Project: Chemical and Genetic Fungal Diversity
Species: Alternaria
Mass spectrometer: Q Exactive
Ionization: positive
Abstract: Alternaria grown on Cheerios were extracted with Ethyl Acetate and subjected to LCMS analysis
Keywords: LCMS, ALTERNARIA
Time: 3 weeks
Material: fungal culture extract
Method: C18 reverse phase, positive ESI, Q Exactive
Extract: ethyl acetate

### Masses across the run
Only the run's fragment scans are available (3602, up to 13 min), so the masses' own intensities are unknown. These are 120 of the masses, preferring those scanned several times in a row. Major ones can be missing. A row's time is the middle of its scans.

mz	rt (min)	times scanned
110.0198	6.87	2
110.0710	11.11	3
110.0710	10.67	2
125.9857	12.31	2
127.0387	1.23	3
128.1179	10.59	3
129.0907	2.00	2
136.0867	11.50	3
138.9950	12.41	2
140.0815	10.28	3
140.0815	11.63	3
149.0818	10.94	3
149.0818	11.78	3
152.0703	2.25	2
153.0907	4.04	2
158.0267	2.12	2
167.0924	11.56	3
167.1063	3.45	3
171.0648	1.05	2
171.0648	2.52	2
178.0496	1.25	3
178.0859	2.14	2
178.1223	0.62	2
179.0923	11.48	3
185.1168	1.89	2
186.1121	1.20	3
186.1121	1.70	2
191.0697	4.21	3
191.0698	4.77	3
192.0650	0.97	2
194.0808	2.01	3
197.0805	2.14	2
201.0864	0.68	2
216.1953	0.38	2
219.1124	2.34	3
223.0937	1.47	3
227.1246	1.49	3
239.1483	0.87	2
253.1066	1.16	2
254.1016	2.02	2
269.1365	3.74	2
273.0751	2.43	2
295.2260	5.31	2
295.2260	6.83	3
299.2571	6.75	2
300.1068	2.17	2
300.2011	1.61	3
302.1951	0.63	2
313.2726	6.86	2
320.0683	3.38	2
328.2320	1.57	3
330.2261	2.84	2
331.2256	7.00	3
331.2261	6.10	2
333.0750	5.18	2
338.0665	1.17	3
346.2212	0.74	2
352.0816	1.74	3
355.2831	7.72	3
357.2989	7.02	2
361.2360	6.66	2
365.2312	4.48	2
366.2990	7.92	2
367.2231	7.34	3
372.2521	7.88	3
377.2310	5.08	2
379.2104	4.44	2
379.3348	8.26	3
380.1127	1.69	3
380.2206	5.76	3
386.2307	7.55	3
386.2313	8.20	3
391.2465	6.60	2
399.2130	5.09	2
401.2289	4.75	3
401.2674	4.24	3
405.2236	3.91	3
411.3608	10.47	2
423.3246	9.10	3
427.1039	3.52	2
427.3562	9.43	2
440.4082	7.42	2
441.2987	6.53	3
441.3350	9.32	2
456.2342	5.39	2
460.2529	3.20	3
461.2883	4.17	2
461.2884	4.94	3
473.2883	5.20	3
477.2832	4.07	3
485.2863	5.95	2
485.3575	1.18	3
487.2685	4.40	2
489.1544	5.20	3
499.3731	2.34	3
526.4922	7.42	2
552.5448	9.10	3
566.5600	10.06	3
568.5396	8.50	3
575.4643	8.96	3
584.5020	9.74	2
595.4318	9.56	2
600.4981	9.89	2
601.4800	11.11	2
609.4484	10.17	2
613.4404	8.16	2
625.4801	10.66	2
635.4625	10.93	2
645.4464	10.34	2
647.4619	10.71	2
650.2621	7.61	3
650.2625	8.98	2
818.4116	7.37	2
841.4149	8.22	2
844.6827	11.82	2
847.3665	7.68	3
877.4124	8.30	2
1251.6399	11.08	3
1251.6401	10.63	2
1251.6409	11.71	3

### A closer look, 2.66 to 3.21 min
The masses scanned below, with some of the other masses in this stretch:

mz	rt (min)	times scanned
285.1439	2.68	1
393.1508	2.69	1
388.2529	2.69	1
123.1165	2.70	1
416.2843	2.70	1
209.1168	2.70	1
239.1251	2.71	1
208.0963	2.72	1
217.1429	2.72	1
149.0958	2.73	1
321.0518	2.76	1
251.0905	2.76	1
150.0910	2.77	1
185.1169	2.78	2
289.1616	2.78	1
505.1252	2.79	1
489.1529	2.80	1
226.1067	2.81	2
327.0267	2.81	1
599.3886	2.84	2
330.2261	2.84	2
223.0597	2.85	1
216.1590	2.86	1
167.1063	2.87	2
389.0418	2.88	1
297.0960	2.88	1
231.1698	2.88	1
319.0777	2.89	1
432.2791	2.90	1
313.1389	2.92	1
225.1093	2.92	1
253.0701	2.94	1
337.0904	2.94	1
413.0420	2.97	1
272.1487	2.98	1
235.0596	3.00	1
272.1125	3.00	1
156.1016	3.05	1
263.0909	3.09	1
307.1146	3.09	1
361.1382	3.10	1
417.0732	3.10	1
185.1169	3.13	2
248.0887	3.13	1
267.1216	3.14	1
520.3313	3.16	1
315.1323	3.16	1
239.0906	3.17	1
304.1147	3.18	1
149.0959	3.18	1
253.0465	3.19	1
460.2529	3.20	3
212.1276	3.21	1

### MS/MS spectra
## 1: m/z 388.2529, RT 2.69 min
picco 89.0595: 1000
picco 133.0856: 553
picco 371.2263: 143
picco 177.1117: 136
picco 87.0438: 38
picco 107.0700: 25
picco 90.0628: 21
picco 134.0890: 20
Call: C16H34O9, seen as [M+NH4]+; assigned to Octaethylene glycol, OCCOCCOCCOCCOCCOCCOCCOCCO. Likely class: Organooxygen compounds.
Chance of each structure for C16H34O9 [M+NH4]+: Octaethylene glycol, OCCOCCOCCOCCOCCOCCOCCOCCO 0.90 | other 0.10
Peak assignments: 371.2263 = C16H35O9+ loss of NH3 | 177.1117 = C8H17O4+ (*CCOCCOCCOCCO) | 133.0856 = C6H13O3+ (*CCOCCOCCO) | 89.0595 = C4H9O2+ (*CCOCCO)

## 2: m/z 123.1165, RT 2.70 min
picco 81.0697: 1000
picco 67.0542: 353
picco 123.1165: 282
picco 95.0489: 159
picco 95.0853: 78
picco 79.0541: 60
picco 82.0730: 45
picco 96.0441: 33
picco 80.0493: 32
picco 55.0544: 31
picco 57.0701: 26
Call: Composition C9H15+; not identified further.
Peak assignments: 123.1165 = precursor | 95.0853 = C7H11+ loss of C2H4 | 81.0697 = C6H9+ loss of C3H6 | 79.0541 = C6H7+ loss of C3H8 | 67.0542 = C5H7+ loss of C4H8

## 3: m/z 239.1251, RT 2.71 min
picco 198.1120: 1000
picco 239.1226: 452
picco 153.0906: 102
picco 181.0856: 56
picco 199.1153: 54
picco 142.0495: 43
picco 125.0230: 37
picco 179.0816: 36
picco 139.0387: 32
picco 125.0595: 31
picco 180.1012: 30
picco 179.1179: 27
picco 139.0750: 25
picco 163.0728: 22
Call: Composition C11H20NaO4+; not identified further. This ion alone may not settle the call. Much of the strong signal is not assigned to this ion.

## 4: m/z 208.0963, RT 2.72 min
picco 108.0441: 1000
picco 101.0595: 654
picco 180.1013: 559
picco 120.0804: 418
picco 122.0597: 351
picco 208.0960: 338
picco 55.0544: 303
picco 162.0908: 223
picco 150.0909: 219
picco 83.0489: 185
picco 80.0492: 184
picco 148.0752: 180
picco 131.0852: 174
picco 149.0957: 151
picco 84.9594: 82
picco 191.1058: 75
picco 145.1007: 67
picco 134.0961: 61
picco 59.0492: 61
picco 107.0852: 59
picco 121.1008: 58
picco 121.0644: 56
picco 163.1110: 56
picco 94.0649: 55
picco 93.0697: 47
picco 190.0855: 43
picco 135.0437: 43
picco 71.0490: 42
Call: Composition C11H14NO3+; not identified further.
Peak assignments: 208.0960 = precursor | 190.0855 = C11H12NO2+ loss of H2O | 180.1013 = C10H14NO2+ loss of CO | 162.0908 = C10H12NO+ loss of CH2O2 | 150.0909 = C9H12NO+ loss of C2H2O2 | 149.0957 = C10H13O+ loss of CHNO2 | 148.0752 = C9H10NO+ loss of C2H4O2 | 135.0437 = C8H7O2+ loss of C3H7NO | 134.0961 = C9H12N+ loss of C2H2O3 | 131.0852 = C10H11+ loss of CH3NO3 | 122.0597 = C7H8NO+ loss of C4H6O2 | 121.0644 = C8H9O+ loss of C3H5NO2 | 120.0804 = C8H10N+ loss of C3H4O3 | 108.0441 = C6H6NO+ | 107.0852 = C8H11+ | 101.0595 = C5H9O2+ | 94.0649 = C6H8N+ | 93.0697 = C7H9+ | 83.0489 = C5H7O+ | 80.0492 = C5H6N+ | 71.0490 = C4H7O+ | 59.0492 = C3H7O+ | 55.0544 = C4H7+

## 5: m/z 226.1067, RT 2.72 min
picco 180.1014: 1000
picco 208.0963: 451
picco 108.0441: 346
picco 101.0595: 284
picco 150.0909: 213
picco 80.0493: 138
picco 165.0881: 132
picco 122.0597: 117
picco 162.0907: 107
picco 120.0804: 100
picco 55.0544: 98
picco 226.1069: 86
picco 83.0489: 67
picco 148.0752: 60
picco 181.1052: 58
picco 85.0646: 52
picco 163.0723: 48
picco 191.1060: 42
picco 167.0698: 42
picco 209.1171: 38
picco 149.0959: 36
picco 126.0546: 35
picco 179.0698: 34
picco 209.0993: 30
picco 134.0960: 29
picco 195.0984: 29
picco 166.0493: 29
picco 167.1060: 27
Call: Ion C11H16NO4+, likely [M+H]+ of C11H15NO4; structure open.
Chance of each structure for C11H15NO4 [M+H]+: 5-[2-formyl-5-(hydroxymethyl)pyrrol-1-yl]pentanoic acid, O=Cc1ccc(CO)n1CCCCC(=O)O (in silico) 0.11 | other 0.89
Peak assignments: 226.1069 = precursor | 208.0963 = C11H14NO3+ loss of H2O | 180.1014 = C10H14NO2+ loss of CH2O2 | 167.0698 = C9H11O3+ loss of C2H5NO | 162.0907 = C10H12NO+ loss of CH2O2 + H2O | 150.0909 = C9H12NO+ loss of C2H4O3 | 148.0752 = C9H10NO+ loss of C2H6O3 | 122.0597 = C7H8NO+ | 120.0804 = C8H10N+ | 108.0441 = C6H6NO+ | 101.0595 = C5H9O2+ | 85.0646 = C5H9O+ | 83.0489 = C5H7O+ | 80.0493 = C5H6N+ | 55.0544 = C4H7+

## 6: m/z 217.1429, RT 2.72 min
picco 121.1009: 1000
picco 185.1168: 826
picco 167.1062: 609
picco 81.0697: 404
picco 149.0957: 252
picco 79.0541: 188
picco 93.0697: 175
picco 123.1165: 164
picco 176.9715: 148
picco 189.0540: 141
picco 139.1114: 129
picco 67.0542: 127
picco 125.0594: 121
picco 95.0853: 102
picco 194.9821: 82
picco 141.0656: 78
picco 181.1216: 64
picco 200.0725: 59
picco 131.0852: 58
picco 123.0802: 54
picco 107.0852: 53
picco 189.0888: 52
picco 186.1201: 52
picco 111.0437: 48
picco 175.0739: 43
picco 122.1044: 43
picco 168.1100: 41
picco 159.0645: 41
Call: Ion C11H21O4+, likely [M+H]+ of C11H20O4; structure open.
Peak assignments: 185.1168 = C10H17O3+ loss of CH4O | 181.1216 = C11H17O2+ loss of 2 H2O | 167.1062 = C10H15O2+ | 159.0645 = C7H11O4+ loss of C4H10 | 149.0957 = C10H13O+ | 139.1114 = C9H15O+ loss of C2H6O3 | 131.0852 = C10H11+ | 123.1165 = C9H15+ loss of C2H6O4 | 123.0802 = C8H11O+ | 111.0437 = C6H7O2+ | 107.0852 = C8H11+ | 95.0853 = C7H11+ | 93.0697 = C7H9+ | 81.0697 = C6H9+ | 79.0541 = C6H7+ | 67.0542 = C5H7+

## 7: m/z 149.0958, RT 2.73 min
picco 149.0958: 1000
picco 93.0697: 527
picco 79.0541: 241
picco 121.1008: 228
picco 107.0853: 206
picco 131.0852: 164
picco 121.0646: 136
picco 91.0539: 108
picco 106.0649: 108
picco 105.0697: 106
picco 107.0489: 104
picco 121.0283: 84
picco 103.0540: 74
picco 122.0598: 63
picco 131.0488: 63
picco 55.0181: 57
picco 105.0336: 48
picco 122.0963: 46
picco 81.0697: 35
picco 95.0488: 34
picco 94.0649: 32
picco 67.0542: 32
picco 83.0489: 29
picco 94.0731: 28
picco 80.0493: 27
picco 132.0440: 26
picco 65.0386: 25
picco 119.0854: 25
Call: Composition C10H13O+; not identified further. May be an in-source fragment.
Peak assignments: 149.0958 = precursor | 131.0852 = C10H11+ loss of H2O | 121.0646 = C8H9O+ loss of C2H4 | 119.0854 = C9H11+ loss of CH2O | 107.0853 = C8H11+ loss of C2H2O | 107.0489 = C7H7O+ loss of C3H6 | 105.0697 = C8H9+ loss of C2H4O | 105.0336 = C7H5O+ loss of C3H8 | 103.0540 = C8H7+ loss of C2H6O | 95.0488 = C6H7O+ loss of C4H6 | 93.0697 = C7H9+ loss of C3H4O | 91.0539 = C7H7+ loss of C3H6O | 83.0489 = C5H7O+ loss of C5H6 | 81.0697 = C6H9+ loss of C4H4O | 79.0541 = C6H7+ loss of C4H6O | 67.0542 = C5H7+ loss of C5H6O | 65.0386 = C5H5+ loss of C5H8O | 55.0181 = C3H3O+ loss of C7H10

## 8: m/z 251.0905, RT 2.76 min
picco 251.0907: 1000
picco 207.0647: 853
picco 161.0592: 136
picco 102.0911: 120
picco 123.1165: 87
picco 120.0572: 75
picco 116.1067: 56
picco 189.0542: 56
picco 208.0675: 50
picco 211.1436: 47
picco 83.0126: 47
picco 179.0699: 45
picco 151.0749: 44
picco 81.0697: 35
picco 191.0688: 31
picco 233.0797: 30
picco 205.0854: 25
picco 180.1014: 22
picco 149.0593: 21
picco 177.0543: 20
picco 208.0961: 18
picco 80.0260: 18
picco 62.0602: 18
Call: Ion C13H15O5+, likely [M+H]+ of C13H14O5; structure open.
Peak assignments: 251.0907 = precursor | 207.0647 = C11H11O4+ loss of C2H4O | 189.0542 = C11H9O3+ loss of C2H6O2 | 179.0699 = C10H11O3+ loss of C3H4O2 | 161.0592 = C10H9O2+ loss of C3H6O3 | 151.0749 = C9H11O2+ | 83.0126 = C4H3O2+ | 81.0697 = C6H9+

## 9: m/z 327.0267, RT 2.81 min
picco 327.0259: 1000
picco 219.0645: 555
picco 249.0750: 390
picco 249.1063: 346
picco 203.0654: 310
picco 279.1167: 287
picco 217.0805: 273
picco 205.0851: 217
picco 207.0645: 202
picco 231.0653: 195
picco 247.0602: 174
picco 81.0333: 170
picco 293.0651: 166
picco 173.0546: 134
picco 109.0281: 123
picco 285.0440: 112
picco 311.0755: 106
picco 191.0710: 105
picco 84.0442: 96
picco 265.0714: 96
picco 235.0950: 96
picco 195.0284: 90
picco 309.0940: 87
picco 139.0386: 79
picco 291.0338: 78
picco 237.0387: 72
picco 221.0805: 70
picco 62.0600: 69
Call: Neutral losses: HPO3 to 247.0602. Fragments with one fitting formula: 139.0386 C7H7O3+, 109.0281 C6H5O2+, 84.0442 C4H6NO+, 81.0333 C5H5O+, 62.0600 C2H8NO+. Commonly read as 84.0442 (glutamate or glutamine fragment), though other structures fit.

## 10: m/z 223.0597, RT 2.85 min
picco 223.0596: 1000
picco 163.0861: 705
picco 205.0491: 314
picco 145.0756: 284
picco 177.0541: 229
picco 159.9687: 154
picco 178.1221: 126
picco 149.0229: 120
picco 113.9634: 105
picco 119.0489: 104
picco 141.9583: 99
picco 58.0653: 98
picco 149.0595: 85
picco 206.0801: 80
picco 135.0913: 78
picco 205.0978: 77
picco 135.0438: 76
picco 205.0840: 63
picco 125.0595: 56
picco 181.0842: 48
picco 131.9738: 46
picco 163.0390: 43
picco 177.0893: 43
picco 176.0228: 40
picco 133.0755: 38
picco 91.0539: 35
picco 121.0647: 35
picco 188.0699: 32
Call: Ion C11H11O5+, likely [M+H]+ of C11H10O5; structure open.

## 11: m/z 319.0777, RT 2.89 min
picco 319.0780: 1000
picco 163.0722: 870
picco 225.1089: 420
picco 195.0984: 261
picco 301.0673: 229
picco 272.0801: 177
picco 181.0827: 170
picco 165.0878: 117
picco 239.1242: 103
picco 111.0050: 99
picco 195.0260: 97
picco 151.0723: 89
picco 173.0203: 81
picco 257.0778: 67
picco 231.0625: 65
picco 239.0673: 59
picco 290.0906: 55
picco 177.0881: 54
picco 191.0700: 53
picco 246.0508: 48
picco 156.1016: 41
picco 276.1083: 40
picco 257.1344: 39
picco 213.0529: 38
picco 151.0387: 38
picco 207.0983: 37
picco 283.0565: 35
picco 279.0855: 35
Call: Ion C14H16NaO7+, likely [M+Na]+ of C14H16O7; structure open.
Peak assignments: 319.0780 = precursor | 301.0673 = C14H14NaO6+ loss of H2O | 279.0855 = C14H15O6+ loss of HNaO | 257.0778 = C13H14NaO4+ loss of CH2O3 | 239.0673 = C13H12NaO3+ loss of CH4O4 | 231.0625 = C11H12NaO4+ loss of C3H4O3 | 195.0260 = C7H8NaO5+ | 191.0700 = C11H11O3+ | 173.0203 = C8H6NaO3+ | 163.0722 = C8H12NaO2+ | 151.0723 = C7H12NaO2+ | 151.0387 = C8H7O3+ | 111.0050 = C3H4NaO3+

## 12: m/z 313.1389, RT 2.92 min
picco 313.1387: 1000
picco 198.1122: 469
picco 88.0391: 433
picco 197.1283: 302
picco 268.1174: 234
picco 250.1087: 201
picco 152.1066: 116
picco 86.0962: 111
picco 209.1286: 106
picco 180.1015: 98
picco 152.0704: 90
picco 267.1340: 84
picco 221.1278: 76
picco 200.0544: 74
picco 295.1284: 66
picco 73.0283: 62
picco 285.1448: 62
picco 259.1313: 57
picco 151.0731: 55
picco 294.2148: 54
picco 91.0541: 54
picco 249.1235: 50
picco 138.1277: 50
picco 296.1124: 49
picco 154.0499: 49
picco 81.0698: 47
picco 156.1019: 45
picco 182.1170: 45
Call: Composition C14H21N2O6+; not identified further. Likely class: Carboxylic acids and derivatives.
Peak assignments: 313.1387 = precursor | 296.1124 = C14H18NO6+ loss of NH3 | 295.1284 = C14H19N2O5+ loss of H2O | 285.1448 = C13H21N2O5+ loss of CO | 268.1174 = C13H18NO5+ loss of CH3NO | 267.1340 = C13H19N2O4+ loss of CH2O2 | 249.1235 = C13H17N2O3+ loss of CH2O2 + H2O | 221.1278 = C12H17N2O2+ loss of C2H4O4 | 209.1286 = C11H17N2O2+ | 200.0544 = C8H10NO5+ | 198.1122 = C10H16NO3+ | 197.1283 = C10H17N2O2+ | 182.1170 = C10H16NO2+ | 180.1015 = C10H14NO2+ | 156.1019 = C8H14NO2+ | 154.0499 = C7H8NO3+ | 152.1066 = C9H14NO+ | 152.0704 = C8H10NO2+ | 138.1277 = C9H16N+ | 91.0541 = C7H7+ | 88.0391 = C3H6NO2+ | 86.0962 = C5H12N+ | 81.0698 = C6H9+ | 73.0283 = C3H5O2+

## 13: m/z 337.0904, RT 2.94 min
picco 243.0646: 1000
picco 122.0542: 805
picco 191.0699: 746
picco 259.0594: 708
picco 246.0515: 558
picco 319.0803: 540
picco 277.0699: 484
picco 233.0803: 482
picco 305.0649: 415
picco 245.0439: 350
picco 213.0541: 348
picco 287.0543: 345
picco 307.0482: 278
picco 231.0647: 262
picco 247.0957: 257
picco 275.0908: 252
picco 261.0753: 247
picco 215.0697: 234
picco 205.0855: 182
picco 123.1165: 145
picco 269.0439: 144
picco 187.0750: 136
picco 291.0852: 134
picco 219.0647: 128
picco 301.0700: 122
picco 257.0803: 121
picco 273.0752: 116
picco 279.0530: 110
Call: Ion C16H17O8+, likely [M+H]+ of C16H16O8; structure open.
Peak assignments: 319.0803 = C16H15O7+ loss of H2O | 305.0649 = C15H13O7+ loss of CH4O | 301.0700 = C16H13O6+ loss of 2 H2O | 291.0852 = C15H15O6+ loss of CH2O2 | 287.0543 = C15H11O6+ | 277.0699 = C14H13O6+ loss of C2H4O2 | 275.0908 = C15H15O5+ loss of CH2O3 | 273.0752 = C15H13O5+ loss of CH2O2 + H2O | 269.0439 = C15H9O5+ | 261.0753 = C14H13O5+ loss of C2H4O3 | 259.0594 = C14H11O5+ loss of C2H6O3 | 257.0803 = C15H13O4+ loss of CH4O4 | 247.0957 = C14H15O4+ loss of C2H2O4 | 246.0515 = C13H10O5+• | 245.0439 = C13H9O5+ loss of C3H8O3 | 243.0646 = C14H11O4+ loss of C2H6O4 | 233.0803 = C13H13O4+ | 231.0647 = C13H11O4+ | 219.0647 = C12H11O4+ | 215.0697 = C13H11O3+ | 213.0541 = C13H9O3+ | 205.0855 = C12H13O3+ | 191.0699 = C11H11O3+ | 187.0750 = C12H11O2+

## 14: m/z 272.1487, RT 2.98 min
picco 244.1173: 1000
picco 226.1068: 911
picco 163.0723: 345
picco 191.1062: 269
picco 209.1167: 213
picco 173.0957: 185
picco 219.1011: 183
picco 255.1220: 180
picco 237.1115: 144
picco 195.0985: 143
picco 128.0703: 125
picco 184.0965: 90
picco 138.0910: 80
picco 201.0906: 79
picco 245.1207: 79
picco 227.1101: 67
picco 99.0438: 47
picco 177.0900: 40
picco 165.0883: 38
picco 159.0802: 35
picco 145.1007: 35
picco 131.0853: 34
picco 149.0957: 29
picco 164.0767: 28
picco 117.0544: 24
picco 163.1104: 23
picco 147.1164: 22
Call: Composition C13H22NO5+; not identified further.
Peak assignments: 255.1220 = C13H19O5+ loss of NH3 | 244.1173 = C11H18NO5+ loss of C2H4 | 237.1115 = C13H17O4+ loss of H2O + NH3 | 226.1068 = C11H16NO4+ loss of C2H6O | 219.1011 = C13H15O3+ loss of 2 H2O + NH3 | 209.1167 = C12H17O3+ loss of CH5NO2 | 201.0906 = C13H13O2+ | 191.1062 = C12H15O2+ | 184.0965 = C9H14NO3+ loss of C4H8O2 | 177.0900 = C11H13O2+ | 173.0957 = C12H13O+ | 99.0438 = C5H7O2+

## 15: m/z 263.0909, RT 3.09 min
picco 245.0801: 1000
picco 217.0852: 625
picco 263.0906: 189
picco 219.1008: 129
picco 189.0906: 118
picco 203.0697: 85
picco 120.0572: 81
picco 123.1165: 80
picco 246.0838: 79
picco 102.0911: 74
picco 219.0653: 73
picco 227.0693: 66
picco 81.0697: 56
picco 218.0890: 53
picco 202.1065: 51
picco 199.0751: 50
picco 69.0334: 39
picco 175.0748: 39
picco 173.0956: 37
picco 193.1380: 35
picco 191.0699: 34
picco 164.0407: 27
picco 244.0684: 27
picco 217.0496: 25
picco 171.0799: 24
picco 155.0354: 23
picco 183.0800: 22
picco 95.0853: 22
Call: Ion C14H15O5+, likely [M+H]+ of C14H14O5; structure open.
Peak assignments: 263.0906 = precursor | 245.0801 = C14H13O4+ loss of H2O | 227.0693 = C14H11O3+ loss of 2 H2O | 219.1008 = C13H15O3+ loss of CO2 | 219.0653 = C12H11O4+ loss of C2H4O | 217.0852 = C13H13O3+ loss of CH2O2 | 203.0697 = C12H11O3+ loss of C2H4O2 | 199.0751 = C13H11O2+ loss of CH2O2 + H2O | 189.0906 = C12H13O2+ loss of C2H2O3 | 81.0697 = C6H9+

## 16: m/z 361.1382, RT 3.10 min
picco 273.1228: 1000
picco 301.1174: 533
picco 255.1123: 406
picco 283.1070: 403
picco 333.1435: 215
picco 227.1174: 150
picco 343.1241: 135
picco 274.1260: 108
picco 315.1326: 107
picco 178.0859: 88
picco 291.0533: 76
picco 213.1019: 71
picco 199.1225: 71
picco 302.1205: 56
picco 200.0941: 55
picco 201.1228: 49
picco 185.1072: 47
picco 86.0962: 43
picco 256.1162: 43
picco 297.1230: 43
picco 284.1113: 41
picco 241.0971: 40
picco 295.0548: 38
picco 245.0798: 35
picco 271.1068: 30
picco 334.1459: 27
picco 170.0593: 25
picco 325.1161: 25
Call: Ion C18H21N2O6+, likely [M+H]+ of C18H20N2O6; structure open.
Chance of each structure for C18H20N2O6 [M+H]+: CC1=C(CCC(=O)O)C(=Cc2[nH]c(C=O)c(C)c2CCC(=O)O)NC1=O (in silico) 0.09 | Cc1c(-c2[nH]c(C=O)c(CCC(=O)O)c2C)[nH]c(C=O)c1CCC(=O)O (in silico) 0.03 | Cc1c(C=O)[nH]c(-c2[nH]c(C=O)c(C)c2CCC(=O)O)c1CCC(=O)O (in silico) 0.03 | other 0.85
Peak assignments: 333.1435 = C17H21N2O5+ loss of CO | 315.1326 = C17H19N2O4+ loss of CH2O2 | 301.1174 = C16H17N2O4+ loss of C2H4O2 | 297.1230 = C17H17N2O3+ loss of CH2O2 + H2O | 283.1070 = C16H15N2O3+ loss of C2H6O3 | 273.1228 = C15H17N2O3+ loss of C3H4O3 | 255.1123 = C15H15N2O2+ | 227.1174 = C14H15N2O+ | 213.1019 = C13H13N2O+ | 199.1225 = C13H15N2+ | 185.1072 = C12H13N2+ | 178.0859 = C10H12NO2+ | 86.0962 = C5H12N+

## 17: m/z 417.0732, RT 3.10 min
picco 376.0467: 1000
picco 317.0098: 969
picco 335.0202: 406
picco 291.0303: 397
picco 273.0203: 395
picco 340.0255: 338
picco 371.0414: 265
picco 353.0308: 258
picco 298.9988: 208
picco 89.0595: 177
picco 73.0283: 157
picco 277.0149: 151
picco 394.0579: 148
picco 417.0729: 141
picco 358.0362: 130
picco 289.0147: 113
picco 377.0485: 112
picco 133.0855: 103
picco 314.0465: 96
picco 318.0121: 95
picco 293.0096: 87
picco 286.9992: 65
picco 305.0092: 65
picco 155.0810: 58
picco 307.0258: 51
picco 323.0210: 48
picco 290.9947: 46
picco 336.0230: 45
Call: Fragments with one fitting formula: 155.0810 C7H11N2O2+, 133.0855 C6H13O3+, 89.0595 C4H9O2+, 73.0283 C3H5O2+. Commonly read as 89.0595 (polyethylene glycol unit), though other structures fit.

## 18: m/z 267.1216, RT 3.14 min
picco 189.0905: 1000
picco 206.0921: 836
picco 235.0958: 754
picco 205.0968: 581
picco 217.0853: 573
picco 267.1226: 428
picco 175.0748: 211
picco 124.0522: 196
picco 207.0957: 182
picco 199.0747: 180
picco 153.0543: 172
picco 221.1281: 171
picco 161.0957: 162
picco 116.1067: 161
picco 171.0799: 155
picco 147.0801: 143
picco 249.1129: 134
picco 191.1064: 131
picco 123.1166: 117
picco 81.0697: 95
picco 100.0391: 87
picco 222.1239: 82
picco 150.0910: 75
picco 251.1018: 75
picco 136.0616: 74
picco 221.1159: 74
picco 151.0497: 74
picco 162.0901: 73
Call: Ion C14H19O5+, likely [M+H]+ of C14H18O5; structure open.
Peak assignments: 267.1226 = precursor | 235.0958 = C13H15O4+ loss of CH4O | 221.1159 = C13H17O3+ loss of CH2O2 | 217.0853 = C13H13O3+ | 199.0747 = C13H11O2+ | 191.1064 = C12H15O2+ loss of C2H4O3 | 189.0905 = C12H13O2+ loss of C2H6O3 | 175.0748 = C11H11O2+ loss of C3H8O3 | 171.0799 = C12H11O+ | 161.0957 = C11H13O+ | 153.0543 = C8H9O3+ | 147.0801 = C10H11O+ | 124.0522 = C7H8O2+• | 123.1166 = C9H15+ | 81.0697 = C6H9+

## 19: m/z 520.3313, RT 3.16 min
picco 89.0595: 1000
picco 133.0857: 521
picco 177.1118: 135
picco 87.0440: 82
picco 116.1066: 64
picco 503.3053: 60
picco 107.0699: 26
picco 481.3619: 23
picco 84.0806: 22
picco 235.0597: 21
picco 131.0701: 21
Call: Composition C22H50NO12+; not identified further. Likely class: Organooxygen compounds.
Peak assignments: 503.3053 = C22H47O12+ loss of NH3 | 177.1118 = C8H17O4+ | 133.0857 = C6H13O3+ | 89.0595 = C4H9O2+ | 87.0440 = C4H7O2+

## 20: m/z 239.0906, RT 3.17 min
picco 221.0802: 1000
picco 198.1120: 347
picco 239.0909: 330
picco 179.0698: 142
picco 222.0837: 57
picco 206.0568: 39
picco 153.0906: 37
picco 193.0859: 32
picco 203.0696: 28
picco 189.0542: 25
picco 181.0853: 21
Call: Ion C12H15O5+, likely [M+H]+ of C12H14O5; structure open.
Peak assignments: 239.0909 = precursor | 221.0802 = C12H13O4+ loss of H2O | 179.0698 = C10H11O3+ loss of C2H4O2

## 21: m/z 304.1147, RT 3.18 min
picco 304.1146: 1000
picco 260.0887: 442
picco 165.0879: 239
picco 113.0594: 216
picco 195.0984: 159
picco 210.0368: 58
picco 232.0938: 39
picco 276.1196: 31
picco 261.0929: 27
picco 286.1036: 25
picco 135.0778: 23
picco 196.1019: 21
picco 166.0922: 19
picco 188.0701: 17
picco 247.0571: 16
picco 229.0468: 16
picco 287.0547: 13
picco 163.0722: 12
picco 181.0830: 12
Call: Ion C14H19NNaO5+, likely [M+Na]+ of C14H19NO5; structure open.
Peak assignments: 304.1146 = precursor | 286.1036 = C14H17NNaO4+ loss of H2O | 276.1196 = C13H19NNaO4+ loss of CO | 260.0887 = C12H15NNaO4+ loss of C2H4O | 232.0938 = C11H15NNaO3+ loss of C3H4O2 | 210.0368 = C7H9NNaO5+ loss of C7H10 | 195.0984 = C9H16NaO3+ | 165.0879 = C8H14NaO2+ | 135.0778 = C7H12NaO+ | 113.0594 = C6H9O2+

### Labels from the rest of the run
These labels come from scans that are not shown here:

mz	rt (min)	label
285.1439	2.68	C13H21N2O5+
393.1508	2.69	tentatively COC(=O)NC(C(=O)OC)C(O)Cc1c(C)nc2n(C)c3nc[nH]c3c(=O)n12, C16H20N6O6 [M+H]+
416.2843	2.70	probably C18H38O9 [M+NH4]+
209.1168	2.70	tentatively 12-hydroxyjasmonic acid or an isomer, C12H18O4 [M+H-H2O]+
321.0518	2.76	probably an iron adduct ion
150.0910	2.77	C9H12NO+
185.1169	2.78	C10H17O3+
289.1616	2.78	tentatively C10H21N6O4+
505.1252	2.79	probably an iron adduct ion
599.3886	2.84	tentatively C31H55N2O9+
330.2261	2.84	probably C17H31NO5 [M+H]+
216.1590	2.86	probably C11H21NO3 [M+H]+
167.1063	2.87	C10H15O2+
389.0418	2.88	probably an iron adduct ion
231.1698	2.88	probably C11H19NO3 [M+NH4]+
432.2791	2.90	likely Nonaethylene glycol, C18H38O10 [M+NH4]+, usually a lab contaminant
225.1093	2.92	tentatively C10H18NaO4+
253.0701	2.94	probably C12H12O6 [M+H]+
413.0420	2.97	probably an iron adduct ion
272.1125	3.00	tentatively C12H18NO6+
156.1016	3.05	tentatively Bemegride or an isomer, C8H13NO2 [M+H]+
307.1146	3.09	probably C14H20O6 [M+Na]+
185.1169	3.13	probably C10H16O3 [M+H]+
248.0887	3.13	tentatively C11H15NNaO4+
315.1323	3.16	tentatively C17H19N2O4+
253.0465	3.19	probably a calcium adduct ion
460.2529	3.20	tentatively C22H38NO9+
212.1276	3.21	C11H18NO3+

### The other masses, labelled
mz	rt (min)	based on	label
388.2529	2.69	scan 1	Octaethylene glycol, C16H34O9 [M+NH4]+, usually a lab contaminant
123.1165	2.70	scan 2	C9H15+
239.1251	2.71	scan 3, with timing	probably [M+Na]+ of the molecule that gives 217.1429 (C11H20O4)
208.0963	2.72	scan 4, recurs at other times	C11H14NO3+ (perhaps background, or a peak's tail)
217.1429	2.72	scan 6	probably C11H20O4 [M+H]+
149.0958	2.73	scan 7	C10H13O+
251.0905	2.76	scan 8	probably C13H14O5 [M+H]+
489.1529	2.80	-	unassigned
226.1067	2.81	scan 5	probably C11H15NO4 [M+H]+
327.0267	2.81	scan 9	unassigned
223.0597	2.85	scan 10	probably C11H10O5 [M+H]+
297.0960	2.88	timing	probably [M+H]+ of the molecule that gives 319.0777 (C14H16O7)
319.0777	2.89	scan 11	probably C14H16O7 [M+Na]+
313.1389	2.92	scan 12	C14H21N2O6+
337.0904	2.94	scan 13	probably C16H16O8 [M+H]+
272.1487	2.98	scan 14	C13H22NO5+
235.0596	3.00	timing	probably [M+H-H2O]+ of the molecule that gives 253.0701 (C12H12O6)
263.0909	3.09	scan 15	probably C14H14O5 [M+H]+
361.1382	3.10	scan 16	probably C18H20N2O6 [M+H]+
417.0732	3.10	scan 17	unassigned
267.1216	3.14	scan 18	probably C14H18O5 [M+H]+
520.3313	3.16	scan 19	C22H50NO12+
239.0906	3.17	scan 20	probably C12H14O5 [M+H]+
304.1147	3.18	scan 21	probably C14H19NO5 [M+Na]+
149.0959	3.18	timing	probably [M+H-2H2O]+ of the molecule that gives 185.1169 (C10H16O3)

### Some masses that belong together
- At 2.72 min, 2 masses probably come from one molecule, C11H20O4: 217.1429 [M+H]+ and 239.1251 [M+Na]+.
- At 2.89 min, 2 masses probably come from one molecule, C14H16O7: 319.0777 [M+Na]+ and 297.0960 [M+H]+.
- At 2.94 min, 2 masses probably come from one molecule, C12H12O6: 253.0701 [M+H]+ and 235.0596 [M+H-H2O]+.
- At 3.13 min, 2 masses probably come from one molecule, C10H16O3: 185.1169 [M+H]+ and 149.0959 [M+H-2H2O]+.